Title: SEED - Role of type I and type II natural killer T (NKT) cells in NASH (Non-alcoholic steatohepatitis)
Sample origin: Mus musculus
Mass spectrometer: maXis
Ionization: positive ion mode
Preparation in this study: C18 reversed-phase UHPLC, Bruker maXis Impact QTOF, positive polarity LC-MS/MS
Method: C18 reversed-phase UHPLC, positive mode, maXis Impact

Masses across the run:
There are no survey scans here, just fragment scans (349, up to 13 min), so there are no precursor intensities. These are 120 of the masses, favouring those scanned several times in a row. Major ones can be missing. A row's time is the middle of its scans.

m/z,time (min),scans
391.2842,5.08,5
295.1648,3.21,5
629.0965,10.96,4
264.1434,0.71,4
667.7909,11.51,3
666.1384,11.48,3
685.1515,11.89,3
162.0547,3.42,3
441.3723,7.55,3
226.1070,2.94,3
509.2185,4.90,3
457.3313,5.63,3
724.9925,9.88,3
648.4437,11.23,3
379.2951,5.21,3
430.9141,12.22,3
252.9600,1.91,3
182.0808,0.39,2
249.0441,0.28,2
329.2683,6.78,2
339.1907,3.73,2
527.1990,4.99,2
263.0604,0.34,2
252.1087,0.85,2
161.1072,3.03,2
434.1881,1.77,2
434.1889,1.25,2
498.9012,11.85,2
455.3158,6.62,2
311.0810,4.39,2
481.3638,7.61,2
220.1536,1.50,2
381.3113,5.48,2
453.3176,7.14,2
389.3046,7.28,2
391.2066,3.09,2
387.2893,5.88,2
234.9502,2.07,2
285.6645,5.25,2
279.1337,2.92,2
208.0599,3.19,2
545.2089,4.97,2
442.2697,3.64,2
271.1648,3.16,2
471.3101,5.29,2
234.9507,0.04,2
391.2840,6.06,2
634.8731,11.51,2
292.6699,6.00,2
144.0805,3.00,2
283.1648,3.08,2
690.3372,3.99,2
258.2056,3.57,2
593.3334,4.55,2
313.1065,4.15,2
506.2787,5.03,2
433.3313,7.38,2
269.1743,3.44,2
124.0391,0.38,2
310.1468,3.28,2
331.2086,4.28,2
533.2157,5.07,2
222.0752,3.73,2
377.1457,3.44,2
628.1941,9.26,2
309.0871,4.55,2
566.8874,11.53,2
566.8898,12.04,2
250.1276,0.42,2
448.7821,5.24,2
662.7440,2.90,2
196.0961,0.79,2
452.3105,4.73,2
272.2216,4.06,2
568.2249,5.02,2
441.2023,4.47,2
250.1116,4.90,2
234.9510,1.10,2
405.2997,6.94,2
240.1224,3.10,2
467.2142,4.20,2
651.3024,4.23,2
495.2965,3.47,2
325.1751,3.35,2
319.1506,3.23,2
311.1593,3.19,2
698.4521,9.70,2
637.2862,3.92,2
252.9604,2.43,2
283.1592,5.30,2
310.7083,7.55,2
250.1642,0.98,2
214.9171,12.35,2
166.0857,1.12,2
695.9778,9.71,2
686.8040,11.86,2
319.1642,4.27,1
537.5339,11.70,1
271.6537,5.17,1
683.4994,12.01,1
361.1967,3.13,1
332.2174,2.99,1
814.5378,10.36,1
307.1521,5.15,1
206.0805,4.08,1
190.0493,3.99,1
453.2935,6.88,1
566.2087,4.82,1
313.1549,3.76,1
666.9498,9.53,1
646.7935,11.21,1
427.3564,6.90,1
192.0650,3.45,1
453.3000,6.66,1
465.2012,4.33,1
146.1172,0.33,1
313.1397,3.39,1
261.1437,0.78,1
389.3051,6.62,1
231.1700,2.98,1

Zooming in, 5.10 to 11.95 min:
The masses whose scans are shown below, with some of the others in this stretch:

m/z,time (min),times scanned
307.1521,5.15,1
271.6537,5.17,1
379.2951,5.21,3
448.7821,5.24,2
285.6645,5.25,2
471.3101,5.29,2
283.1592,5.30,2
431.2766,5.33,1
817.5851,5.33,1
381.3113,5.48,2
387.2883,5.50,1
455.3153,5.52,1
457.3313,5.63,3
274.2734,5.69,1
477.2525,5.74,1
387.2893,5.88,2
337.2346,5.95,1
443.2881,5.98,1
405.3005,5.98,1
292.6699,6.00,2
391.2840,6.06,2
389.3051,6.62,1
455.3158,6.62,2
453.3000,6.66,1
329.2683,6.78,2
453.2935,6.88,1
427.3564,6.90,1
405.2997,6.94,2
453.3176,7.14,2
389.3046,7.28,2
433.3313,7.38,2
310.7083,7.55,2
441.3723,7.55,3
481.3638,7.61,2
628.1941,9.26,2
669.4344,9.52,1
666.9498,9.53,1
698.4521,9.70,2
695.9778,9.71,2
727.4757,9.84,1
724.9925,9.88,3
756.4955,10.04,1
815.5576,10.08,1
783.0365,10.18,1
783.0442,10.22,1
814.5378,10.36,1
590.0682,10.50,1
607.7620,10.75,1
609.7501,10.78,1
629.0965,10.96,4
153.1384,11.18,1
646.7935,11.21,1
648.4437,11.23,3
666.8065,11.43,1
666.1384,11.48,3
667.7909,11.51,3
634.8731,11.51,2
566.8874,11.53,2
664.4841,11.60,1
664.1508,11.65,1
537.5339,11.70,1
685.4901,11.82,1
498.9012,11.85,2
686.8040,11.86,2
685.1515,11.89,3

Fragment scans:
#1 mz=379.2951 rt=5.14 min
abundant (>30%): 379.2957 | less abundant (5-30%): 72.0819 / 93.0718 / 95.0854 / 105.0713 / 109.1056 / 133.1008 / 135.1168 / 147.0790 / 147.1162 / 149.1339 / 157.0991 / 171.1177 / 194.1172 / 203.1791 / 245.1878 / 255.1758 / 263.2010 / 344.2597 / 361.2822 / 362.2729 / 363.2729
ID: Best ion formula, uncertain: C22H39N2O3+.

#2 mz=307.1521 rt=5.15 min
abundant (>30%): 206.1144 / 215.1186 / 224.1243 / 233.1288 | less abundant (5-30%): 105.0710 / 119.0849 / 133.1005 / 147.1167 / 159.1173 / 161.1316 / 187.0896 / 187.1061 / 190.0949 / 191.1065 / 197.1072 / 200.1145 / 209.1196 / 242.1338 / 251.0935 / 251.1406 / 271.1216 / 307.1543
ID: Fragments with one fitting formula: 161.1316 C12H17+, 147.1167 C11H15+, 133.1005 C10H13+, 119.0849 C9H11+.

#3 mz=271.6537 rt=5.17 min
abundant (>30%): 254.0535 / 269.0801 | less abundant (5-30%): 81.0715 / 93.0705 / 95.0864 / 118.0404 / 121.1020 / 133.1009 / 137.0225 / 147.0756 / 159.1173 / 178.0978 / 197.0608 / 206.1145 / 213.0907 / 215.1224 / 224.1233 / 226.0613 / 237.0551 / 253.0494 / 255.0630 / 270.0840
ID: Unknown.

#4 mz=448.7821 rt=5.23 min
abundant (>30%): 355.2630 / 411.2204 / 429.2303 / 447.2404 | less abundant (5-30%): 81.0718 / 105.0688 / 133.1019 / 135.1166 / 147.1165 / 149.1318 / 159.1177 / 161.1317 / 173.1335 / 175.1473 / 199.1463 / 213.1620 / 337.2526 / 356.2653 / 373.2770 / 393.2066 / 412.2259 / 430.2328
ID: Fragments with one fitting formula: 161.1317 C12H17+, 149.1318 C11H17+, 147.1165 C11H15+, 135.1166 C10H15+.

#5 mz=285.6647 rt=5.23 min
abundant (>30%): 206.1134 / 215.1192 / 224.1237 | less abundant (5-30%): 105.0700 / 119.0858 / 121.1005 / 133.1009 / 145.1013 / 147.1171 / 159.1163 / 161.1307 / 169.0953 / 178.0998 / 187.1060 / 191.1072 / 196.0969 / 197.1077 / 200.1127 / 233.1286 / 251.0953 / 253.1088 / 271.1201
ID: Unassigned.

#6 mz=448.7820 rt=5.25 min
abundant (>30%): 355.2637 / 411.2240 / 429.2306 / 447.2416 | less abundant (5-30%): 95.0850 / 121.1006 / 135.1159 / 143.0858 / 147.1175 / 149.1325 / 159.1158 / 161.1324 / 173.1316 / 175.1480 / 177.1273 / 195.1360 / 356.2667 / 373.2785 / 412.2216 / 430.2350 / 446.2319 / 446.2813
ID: Fragments with one fitting formula: 173.1316 C13H17+, 161.1324 C12H17+, 159.1158 C12H15+, 149.1325 C11H17+, 143.0858 C11H11+, 135.1159 C10H15+, 121.1006 C9H13+, 95.0850 C7H11+.

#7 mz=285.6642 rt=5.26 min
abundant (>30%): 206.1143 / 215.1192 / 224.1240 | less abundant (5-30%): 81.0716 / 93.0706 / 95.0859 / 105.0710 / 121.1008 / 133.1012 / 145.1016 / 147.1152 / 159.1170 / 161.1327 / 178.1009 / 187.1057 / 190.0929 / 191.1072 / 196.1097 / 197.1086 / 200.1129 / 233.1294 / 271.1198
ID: Unknown.

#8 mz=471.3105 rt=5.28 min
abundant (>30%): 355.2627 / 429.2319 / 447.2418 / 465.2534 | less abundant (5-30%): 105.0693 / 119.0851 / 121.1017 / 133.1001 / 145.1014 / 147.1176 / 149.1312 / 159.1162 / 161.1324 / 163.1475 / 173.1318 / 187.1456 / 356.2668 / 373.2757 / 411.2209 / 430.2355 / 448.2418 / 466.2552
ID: Fragments with one fitting formula: 173.1318 C13H17+, 163.1475 C12H19+, 161.1324 C12H17+, 159.1162 C12H15+, 145.1014 C11H13+, 121.1017 C9H13+, 119.0851 C9H11+, 105.0693 C8H9+.

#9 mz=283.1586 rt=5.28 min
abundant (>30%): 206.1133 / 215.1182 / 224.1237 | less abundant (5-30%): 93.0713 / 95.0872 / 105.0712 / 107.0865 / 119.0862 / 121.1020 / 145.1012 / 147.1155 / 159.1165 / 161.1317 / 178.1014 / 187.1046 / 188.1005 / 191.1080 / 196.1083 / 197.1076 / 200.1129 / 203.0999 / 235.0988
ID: Fragments with one fitting formula: 159.1165 C12H15+, 145.1012 C11H13+, 119.0862 C9H11+.

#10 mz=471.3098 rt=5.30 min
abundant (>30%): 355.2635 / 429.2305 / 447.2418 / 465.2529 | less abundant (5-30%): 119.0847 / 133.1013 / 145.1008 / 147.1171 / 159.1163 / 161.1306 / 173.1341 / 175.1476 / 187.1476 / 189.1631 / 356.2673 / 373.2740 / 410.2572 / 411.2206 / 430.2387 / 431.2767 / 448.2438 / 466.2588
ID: Best ion formula, uncertain: C29H43O5+. The call may need more than this one scan. Much of the strong signal is not assigned to this ion.

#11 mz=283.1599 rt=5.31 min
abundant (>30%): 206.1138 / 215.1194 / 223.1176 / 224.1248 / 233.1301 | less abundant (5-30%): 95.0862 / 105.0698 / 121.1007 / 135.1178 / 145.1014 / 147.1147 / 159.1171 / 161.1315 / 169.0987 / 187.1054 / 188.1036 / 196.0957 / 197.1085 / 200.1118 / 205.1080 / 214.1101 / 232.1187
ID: Unassigned.

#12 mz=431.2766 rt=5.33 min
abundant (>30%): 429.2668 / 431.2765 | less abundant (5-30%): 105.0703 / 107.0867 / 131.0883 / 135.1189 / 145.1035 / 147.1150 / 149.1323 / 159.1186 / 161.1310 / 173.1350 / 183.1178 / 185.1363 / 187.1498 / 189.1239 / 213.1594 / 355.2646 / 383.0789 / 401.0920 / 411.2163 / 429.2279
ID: Best ion formula, uncertain: C24H40NaO5+.

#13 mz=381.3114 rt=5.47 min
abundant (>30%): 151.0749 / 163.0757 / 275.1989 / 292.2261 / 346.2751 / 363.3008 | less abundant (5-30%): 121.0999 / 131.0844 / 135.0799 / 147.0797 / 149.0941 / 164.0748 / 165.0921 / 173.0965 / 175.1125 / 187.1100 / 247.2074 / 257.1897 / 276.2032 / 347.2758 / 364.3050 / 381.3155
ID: Best ion formula, uncertain: C22H41N2O3+. (p = 0.55).
Annotated peaks:
  131.0844 C10H11+
  135.0799 C9H11O+
  147.0797 C10H11O+
  151.0749 C9H11O2+
  163.0757 C10H11O2+
  173.0965 C12H13O+
  175.1125 C12H15O+
  292.2261 C18H30NO2+
  346.2751 C22H36NO2+
  363.3008 C22H39N2O2+

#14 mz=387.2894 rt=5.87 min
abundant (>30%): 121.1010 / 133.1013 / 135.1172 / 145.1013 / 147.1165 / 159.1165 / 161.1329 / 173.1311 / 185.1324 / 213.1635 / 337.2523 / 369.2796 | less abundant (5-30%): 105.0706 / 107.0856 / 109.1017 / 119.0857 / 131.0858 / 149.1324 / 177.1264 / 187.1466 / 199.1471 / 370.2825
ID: Likely COC(=O)CCC(C)C1CCC2C3C(O)C(O)C4CC(O)CCC4(C)C3CCC12C or a close isomer (C25H42O5, [M+H-2H2O]+). (p = 0.83). Likely class: Steroids and steroid derivatives.
Annotated peaks:
  105.0706 C8H9+
  107.0856 C8H11+
  109.1017 C8H13+
  119.0857 C9H11+
  121.1010 C9H13+
  131.0858 C10H11+
  133.1013 C10H13+
  135.1172 C10H15+
  145.1013 C11H13+
  147.1165 C11H15+
  149.1324 C11H17+
  159.1165 C12H15+
  161.1329 C12H17+
  177.1264 C12H17O+
  185.1324 C14H17+
  199.1471 C15H19+
  213.1635 C16H21+
  337.2523 C24H33O+
  369.2796 C25H37O2+
Candidates, with the chance of each:
  COC(=O)CCC(C)C1CCC2C3C(O)C(O)C4CC(O)CCC4(C)C3CCC12C as [M+H-2H2O]+ (0.23)
  COC(=O)CCC(C)C1CCC2C3C(O)CC4(O)CC(O)CCC4(C)C3CCC12C as [M+H-2H2O]+ (0.08)
  COC(=O)CCC(C)C1CCC2C3CC(=O)C4CC(O)CCC4(C)C3CCC12C as [M+H-H2O]+ (0.04)
  not listed (0.65)

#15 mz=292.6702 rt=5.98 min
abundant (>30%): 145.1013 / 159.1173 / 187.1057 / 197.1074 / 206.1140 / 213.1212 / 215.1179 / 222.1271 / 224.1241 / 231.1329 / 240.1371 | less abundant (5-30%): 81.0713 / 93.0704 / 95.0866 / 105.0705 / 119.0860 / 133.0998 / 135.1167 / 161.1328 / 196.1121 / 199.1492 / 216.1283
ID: Not annotated.

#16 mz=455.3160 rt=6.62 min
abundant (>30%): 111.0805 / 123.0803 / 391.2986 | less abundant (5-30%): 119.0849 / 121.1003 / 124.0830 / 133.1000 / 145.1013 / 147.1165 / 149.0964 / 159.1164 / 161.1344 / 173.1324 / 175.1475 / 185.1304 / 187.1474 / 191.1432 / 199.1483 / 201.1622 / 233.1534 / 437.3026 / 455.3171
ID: Ion C29H43O4+, likely [M+H]+ of C29H42O4; structure open. (p = 0.73).
Annotated peaks:
  111.0805 C7H11O+
  119.0849 C9H11+
  121.1003 C9H13+
  123.0803 C8H11O+
  145.1013 C11H13+
  147.1165 C11H15+
  149.0964 C10H13O+
  159.1164 C12H15+
  173.1324 C13H17+
  175.1475 C13H19+
  187.1474 C14H19+
  191.1432 C13H19O+
  199.1483 C15H19+
  233.1534 C15H21O2+
  391.2986 C28H39O+
  437.3026 C29H41O3+
  455.3171 C29H43O4+ precursor

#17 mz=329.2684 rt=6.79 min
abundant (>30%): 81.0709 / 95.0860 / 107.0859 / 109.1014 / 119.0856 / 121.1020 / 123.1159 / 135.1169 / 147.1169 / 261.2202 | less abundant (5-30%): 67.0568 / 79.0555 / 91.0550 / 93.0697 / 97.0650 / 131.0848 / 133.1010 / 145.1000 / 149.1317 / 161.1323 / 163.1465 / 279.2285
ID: Tentatively the lipid FA 18:1;O2 methyl ester (C19H36O4, [M+H]+). (p = 0.60).
Annotated peaks:
  91.0550 C7H7+
  93.0697 C7H9+
  95.0860 C7H11+
  97.0650 C6H9O+
  107.0859 C8H11+
  109.1014 C8H13+
  119.0856 C9H11+
  121.1020 C9H13+
  123.1159 C9H15+
  131.0848 C10H11+
  133.1010 C10H13+
  135.1169 C10H15+
  145.1000 C11H13+
  147.1169 C11H15+
  149.1317 C11H17+
  161.1323 C12H17+
  261.2202 C18H29O+

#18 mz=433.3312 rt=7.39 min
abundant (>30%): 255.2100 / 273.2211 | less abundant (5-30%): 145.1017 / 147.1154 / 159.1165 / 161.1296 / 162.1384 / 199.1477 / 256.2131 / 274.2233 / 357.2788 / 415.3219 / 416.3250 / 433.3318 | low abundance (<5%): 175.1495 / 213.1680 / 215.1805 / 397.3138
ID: Tentatively Barbourgenin, CC1C2C(CC3C4CCC5CC(O)CCC5(C)C4CCC32C)OC12CCC(CO)CO2 or a related isomer (C27H44O4, [M+H]+). (p = 0.50).
Annotated peaks:
  145.1017 C11H13+
  159.1165 C12H15+
  199.1477 C15H19+
  255.2100 C19H27+
  273.2211 C19H29O+
  357.2788 C24H37O2+
  415.3219 C27H43O3+
  433.3318 C27H45O4+ precursor

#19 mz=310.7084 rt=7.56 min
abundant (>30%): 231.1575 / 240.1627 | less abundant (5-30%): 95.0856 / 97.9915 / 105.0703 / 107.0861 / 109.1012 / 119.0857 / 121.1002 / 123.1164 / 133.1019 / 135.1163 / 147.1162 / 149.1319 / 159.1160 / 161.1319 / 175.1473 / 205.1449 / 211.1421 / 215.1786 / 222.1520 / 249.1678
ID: Fragments with one fitting formula: 109.1012 C8H13+, 107.0861 C8H11+, 105.0703 C8H9+, 95.0856 C7H11+.

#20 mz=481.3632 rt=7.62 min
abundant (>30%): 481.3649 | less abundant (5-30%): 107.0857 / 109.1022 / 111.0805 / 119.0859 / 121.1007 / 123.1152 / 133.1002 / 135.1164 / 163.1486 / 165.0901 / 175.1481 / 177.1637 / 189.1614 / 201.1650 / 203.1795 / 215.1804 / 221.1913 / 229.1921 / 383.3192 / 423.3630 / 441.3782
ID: Ion C30H50NaO3+, likely [M+Na]+ of C30H50O3; structure open. (p = 0.85).
Annotated peaks:
  107.0857 C8H11+
  111.0805 C7H11O+
  119.0859 C9H11+
  121.1007 C9H13+
  133.1002 C10H13+
  135.1164 C10H15+
  163.1486 C12H19+
  165.0901 C10H13O2+
  175.1481 C13H19+
  177.1637 C13H21+
  203.1795 C15H23+
  423.3630 C30H47O+
  481.3649 C30H50NaO3+ precursor

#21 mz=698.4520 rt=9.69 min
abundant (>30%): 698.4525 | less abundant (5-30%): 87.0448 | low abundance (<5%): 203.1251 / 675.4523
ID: Reads as siloxane background ion. This scan alone may not settle the call. (p = 0.93)

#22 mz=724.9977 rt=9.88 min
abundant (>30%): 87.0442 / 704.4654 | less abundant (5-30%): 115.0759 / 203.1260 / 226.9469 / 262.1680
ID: Fragments with one fitting formula: 115.0759 C6H11O2+, 87.0442 C4H7O2+.

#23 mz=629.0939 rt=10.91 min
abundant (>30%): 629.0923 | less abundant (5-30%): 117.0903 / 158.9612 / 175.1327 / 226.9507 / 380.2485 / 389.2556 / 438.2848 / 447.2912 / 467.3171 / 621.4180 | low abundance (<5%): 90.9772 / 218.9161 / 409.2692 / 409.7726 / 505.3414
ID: Reads as inorganic or metal-containing ion. This scan alone may not settle the call. (p = 0.77)

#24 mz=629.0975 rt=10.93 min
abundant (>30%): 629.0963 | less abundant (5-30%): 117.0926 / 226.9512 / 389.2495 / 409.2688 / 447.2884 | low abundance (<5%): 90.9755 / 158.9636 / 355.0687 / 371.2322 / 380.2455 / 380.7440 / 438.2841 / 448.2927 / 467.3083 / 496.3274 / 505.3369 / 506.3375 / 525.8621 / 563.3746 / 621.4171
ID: Reads as inorganic or metal-containing ion. This scan alone may not settle the call. (p = 0.78)

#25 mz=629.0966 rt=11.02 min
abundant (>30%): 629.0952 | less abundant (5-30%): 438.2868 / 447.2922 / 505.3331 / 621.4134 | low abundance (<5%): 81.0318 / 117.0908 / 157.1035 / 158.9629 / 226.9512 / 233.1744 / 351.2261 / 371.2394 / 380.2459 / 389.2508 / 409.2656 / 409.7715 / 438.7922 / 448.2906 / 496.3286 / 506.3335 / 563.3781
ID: Reads as inorganic or metal-containing ion. This scan alone may not settle the call. (p = 0.78)

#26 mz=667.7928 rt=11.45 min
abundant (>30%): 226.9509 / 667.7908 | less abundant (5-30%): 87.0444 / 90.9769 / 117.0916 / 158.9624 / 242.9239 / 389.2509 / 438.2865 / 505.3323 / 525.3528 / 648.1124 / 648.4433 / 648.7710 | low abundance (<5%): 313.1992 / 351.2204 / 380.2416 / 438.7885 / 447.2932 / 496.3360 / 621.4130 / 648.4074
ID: Fragments with one fitting formula: 117.0916 C6H13O2+, 87.0444 C4H7O2+.

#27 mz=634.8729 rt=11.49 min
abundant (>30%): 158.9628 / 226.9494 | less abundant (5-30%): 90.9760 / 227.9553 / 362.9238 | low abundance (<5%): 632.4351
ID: Reads as salt cluster ion. (p = 0.80)

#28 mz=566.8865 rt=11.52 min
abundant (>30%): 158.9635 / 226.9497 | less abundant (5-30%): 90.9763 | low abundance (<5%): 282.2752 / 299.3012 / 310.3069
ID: Reads as salt cluster ion. (p = 0.80)

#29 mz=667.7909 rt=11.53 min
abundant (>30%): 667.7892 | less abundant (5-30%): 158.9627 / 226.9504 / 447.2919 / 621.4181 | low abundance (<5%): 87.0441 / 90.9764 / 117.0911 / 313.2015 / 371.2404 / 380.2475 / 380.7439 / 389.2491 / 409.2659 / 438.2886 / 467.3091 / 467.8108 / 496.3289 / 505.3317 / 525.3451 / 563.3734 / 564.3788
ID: Fragments with one fitting formula: 117.0911 C6H13O2+, 87.0441 C4H7O2+.

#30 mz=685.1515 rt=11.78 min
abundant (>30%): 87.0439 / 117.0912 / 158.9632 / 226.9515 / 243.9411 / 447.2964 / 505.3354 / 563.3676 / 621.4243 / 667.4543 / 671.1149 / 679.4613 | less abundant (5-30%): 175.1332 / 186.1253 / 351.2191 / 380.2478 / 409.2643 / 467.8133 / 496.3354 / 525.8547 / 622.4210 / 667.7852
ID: Fragments with one fitting formula: 117.0912 C6H13O2+, 87.0439 C4H7O2+.

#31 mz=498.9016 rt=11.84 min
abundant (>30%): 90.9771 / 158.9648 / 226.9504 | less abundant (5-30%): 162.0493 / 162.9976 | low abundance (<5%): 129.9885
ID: Reads as salt cluster ion. (p = 0.96)

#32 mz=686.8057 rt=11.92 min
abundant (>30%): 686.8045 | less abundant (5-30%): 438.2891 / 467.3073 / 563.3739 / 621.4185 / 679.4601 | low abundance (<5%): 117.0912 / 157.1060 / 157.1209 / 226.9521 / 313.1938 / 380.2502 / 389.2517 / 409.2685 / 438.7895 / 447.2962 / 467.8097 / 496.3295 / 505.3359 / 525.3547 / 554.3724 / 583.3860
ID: Reads as inorganic or metal-containing ion. This scan alone may not settle the call. (p = 0.78)

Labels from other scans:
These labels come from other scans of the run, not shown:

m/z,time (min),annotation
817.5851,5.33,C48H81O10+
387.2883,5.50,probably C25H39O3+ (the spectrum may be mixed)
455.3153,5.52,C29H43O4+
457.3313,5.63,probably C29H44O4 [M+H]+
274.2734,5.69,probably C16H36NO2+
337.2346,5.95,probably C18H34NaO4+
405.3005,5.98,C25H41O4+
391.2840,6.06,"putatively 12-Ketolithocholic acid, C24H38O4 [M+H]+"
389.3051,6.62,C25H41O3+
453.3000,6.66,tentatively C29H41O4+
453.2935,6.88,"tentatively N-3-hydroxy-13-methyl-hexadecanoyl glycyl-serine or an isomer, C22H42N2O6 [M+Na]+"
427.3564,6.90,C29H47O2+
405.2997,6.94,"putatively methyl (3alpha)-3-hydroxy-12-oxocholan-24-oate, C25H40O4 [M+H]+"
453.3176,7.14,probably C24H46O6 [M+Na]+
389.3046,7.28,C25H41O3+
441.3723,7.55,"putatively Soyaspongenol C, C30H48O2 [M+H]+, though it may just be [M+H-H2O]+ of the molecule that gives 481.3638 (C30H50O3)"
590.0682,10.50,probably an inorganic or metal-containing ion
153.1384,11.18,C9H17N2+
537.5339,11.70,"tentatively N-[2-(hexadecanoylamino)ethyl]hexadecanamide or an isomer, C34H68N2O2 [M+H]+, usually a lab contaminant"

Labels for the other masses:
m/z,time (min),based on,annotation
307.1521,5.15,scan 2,unassigned
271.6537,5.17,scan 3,unassigned
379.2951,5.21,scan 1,tentatively C22H39N2O3+
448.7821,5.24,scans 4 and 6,unassigned
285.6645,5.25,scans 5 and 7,unassigned
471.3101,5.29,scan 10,tentatively C29H43O5+ (the spectrum may be mixed)
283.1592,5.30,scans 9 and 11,unassigned
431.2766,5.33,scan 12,tentatively C24H40NaO5+
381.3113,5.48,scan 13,tentatively C22H41N2O3+
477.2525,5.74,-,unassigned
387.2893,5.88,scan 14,"likely COC(=O)CCC(C)C1CCC2C3C(O)C(O)C4CC(O)CCC4(C)C3CCC12C or an isomer, C25H42O5 [M+H-2H2O]+"
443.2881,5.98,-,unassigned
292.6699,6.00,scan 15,unassigned
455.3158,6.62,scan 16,probably C29H42O4 [M+H]+
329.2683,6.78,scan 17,"tentatively FA 18:1;O2 methyl ester, C19H36O4 [M+H]+"
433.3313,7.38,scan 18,"tentatively Barbourgenin or an isomer, C27H44O4 [M+H]+"
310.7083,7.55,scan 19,unassigned
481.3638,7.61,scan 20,probably C30H50O3 [M+Na]+
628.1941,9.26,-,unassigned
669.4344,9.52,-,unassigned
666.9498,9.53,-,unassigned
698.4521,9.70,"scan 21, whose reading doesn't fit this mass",unassigned
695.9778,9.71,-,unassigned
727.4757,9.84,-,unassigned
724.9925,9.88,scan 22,unassigned
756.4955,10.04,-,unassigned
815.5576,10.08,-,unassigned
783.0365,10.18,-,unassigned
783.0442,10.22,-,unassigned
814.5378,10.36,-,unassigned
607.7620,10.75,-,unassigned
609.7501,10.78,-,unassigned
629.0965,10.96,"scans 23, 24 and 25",probably an inorganic or metal-containing ion
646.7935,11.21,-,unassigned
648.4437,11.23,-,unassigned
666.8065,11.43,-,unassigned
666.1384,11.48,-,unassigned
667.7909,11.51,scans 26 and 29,unassigned
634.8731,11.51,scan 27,probably a salt cluster ion
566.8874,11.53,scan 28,probably a salt cluster ion
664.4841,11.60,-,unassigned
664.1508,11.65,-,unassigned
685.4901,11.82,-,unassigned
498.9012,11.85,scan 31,probably a salt cluster ion
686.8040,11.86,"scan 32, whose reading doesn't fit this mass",unassigned
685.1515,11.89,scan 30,unassigned